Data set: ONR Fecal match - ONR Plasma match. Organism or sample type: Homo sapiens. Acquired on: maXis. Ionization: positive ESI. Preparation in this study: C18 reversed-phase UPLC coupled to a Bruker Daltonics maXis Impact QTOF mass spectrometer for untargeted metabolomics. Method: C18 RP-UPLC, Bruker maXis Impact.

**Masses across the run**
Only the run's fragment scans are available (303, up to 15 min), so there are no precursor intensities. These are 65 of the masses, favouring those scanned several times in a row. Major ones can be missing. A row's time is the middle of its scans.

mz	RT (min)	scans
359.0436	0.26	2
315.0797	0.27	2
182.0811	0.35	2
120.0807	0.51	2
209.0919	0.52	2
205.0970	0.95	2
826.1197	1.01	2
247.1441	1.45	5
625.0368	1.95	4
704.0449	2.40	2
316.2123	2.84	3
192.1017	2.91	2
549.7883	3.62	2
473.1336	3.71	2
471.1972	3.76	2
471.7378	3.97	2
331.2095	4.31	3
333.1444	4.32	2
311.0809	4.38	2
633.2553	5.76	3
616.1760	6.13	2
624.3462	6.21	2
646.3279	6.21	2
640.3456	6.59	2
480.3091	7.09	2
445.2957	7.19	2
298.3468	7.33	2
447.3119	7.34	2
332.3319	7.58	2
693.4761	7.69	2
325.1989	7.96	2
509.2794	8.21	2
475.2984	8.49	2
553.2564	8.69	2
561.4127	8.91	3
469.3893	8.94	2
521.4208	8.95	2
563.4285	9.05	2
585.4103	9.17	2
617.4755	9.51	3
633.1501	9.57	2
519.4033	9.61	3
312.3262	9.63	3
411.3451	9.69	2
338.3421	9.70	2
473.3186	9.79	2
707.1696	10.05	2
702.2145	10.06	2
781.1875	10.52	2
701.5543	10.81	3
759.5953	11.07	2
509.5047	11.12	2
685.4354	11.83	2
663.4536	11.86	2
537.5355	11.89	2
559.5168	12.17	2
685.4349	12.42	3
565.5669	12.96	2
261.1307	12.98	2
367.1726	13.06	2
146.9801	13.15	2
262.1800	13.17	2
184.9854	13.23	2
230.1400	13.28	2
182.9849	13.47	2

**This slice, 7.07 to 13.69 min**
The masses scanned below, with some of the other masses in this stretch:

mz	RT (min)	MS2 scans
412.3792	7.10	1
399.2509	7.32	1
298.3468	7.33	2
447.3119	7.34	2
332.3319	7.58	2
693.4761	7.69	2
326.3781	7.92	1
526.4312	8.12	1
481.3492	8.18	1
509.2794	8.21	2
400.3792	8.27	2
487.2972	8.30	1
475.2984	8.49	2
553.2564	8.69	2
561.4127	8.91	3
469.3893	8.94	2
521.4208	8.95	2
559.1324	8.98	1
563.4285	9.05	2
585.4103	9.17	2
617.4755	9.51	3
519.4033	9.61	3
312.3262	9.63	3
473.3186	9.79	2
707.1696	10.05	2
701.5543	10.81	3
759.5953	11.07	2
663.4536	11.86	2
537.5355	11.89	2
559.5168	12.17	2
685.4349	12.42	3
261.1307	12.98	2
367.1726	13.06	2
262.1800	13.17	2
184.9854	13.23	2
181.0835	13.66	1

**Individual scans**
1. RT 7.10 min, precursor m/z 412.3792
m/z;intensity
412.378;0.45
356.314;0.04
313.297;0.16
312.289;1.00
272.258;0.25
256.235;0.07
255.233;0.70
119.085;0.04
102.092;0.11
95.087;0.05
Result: Likely formula C25H49NO3 ([M+H]+, ion C25H50NO3+).
Annotated peaks: m/z 102.092 C5H12NO+; m/z 255.233 C16H31O2+; m/z 272.258 C16H34NO2+; m/z 312.289 C19H38NO2+; m/z 356.314 C21H42NO3+ (loss of C4H8); m/z 412.378 precursor
Chance of each structure for C25H49NO3 [M+H]+: CCCCCCCCCCCCCC(=O)OCCN1C(C)(C)CC(O)CC1(C)C (in silico): 18%; none of these: 82%

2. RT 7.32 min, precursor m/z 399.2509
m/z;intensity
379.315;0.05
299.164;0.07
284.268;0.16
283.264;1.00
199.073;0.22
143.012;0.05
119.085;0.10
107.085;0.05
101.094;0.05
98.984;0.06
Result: Tentative composition C18H40O7P+. Much of the strong signal is not assigned to this ion.

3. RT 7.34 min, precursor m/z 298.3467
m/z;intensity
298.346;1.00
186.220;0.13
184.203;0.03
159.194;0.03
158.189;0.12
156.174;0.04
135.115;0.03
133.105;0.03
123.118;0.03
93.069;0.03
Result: The ion is C20H44N+. A better scan would help confirm this.

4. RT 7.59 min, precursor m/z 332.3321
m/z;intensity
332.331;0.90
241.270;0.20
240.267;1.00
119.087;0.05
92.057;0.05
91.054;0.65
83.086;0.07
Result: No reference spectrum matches. No confident formula. Fragments with one fitting formula: 91.054 C7H7+, 83.086 C6H11+. Often a marker: 91.054 (benzyl or tropylium); isomers are possible.

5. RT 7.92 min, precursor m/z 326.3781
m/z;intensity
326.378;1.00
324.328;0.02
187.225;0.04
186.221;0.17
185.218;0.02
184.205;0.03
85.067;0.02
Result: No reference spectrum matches. Tentative formulas, best first: C22H48N+ 0.37.

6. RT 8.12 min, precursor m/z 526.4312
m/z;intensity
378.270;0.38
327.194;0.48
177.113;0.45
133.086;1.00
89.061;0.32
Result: Likely formula C27H56O8 ([M+NH4]+, ion C27H60NO8+). Likely class: Organooxygen compounds.
Chance of each structure for C27H56O8 [M+NH4]+: CCCCCCCCCCCCCOCCOCCOCCOCCOCCOCCOCCO: 11%; none of these: 89%

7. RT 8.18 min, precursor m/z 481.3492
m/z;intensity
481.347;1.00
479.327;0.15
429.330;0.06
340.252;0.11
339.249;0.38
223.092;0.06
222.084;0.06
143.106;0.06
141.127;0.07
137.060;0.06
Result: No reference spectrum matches. No confident formula. Fragments with one fitting formula: 143.106 C8H15O2+, 141.127 C9H17O+.

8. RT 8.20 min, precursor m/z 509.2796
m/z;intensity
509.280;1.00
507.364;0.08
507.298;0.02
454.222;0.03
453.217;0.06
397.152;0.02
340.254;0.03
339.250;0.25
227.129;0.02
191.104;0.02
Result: Tentative composition C29H43NaO4P+. This ion alone may not settle the call.

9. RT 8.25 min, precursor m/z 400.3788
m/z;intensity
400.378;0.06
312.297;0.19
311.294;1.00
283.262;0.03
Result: Tentative composition C24H50NO3+.
Annotated peaks: m/z 311.294 C20H39O2+ (loss of C4H11NO); m/z 400.378 precursor
Chance of each structure for C24H50NO3 [M]+: 2-hydroxyethyl-dimethyl-(2-octadecanoyloxyethyl)azanium, CCCCCCCCCCCCCCCCCC(=O)OCC[N+](C)(C)CCO: 45%; none of these: 55%

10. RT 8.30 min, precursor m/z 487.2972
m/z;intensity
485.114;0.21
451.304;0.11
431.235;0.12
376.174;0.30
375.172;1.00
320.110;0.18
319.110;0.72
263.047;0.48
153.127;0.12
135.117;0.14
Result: [M+H]+ of C29H43O4P; best candidate, uncertain: CC(C)(C)c1cc2c(c(C(C)(C)C)c1)OP(=O)(O)Oc1c(cc(C(C)(C)C)cc1C(C)(C)C)C2.
Annotated peaks: m/z 135.117 C10H15+; m/z 153.127 C10H17O+; m/z 263.047 C13H12O4P+; m/z 319.110 C17H20O4P+; m/z 375.172 C21H28O4P+; m/z 431.235 C25H36O4P+ (loss of C4H8)
Chance of each structure for C29H43O4P [M+H]+: CC(C)(C)c1cc2c(c(C(C)(C)C)c1)OP(=O)(O)Oc1c(cc(C(C)(C)C)cc1C(C)(C)C)C2: 57%; none of these: 43%

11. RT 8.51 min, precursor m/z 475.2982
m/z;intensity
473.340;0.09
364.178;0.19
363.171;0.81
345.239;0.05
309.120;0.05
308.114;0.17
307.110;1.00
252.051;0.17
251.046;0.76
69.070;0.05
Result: Likely formula C28H43O4P ([M+H]+, ion C28H44O4P+).
Annotated peaks: m/z 69.070 C5H9+; m/z 251.046 C12H12O4P+; m/z 307.110 C16H20O4P+; m/z 363.171 C20H28O4P+

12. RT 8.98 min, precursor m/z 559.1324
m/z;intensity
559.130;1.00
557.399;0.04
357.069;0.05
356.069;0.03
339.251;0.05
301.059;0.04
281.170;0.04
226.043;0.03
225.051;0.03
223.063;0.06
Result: Likely siloxane background ion. A better scan would help confirm this.

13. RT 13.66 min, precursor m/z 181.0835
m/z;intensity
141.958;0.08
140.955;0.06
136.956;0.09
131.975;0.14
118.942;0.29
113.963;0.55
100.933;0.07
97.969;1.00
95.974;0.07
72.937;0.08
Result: Likely inorganic or metal-containing ion.

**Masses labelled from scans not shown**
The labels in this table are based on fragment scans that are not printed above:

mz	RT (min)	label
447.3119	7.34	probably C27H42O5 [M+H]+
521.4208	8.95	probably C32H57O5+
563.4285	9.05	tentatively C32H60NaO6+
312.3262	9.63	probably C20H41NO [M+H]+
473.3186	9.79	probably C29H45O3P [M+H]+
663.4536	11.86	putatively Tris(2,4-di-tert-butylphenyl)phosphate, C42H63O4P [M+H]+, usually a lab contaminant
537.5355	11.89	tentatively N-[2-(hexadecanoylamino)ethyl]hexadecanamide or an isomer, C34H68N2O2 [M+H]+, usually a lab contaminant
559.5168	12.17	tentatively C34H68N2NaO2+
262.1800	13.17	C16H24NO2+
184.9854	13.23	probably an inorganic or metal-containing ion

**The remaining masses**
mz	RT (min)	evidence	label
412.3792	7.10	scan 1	probably C25H49NO3 [M+H]+
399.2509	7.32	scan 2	tentatively C18H40O7P+ (the spectrum may be mixed)
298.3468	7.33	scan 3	probably C20H44N+
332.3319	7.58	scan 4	unlabelled
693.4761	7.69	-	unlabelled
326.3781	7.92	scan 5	unlabelled
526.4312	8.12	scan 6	probably C27H56O8 [M+NH4]+
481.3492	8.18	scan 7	unlabelled
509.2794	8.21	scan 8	tentatively C29H43NaO4P+
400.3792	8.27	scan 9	tentatively C24H50NO3+
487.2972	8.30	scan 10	tentatively CC(C)(C)c1cc2c(c(C(C)(C)C)c1)OP(=O)(O)Oc1c(cc(C(C)(C)C)cc1C(C)(C)C)C2, C29H43O4P [M+H]+, usually a lab contaminant
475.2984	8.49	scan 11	probably C28H43O4P [M+H]+
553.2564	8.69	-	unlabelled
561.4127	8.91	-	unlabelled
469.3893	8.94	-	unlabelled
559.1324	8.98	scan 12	probably a siloxane background ion
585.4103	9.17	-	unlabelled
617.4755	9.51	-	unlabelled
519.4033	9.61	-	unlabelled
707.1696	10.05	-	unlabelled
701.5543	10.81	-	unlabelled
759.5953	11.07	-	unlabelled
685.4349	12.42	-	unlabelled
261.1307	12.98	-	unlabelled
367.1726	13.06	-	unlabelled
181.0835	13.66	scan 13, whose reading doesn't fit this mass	unlabelled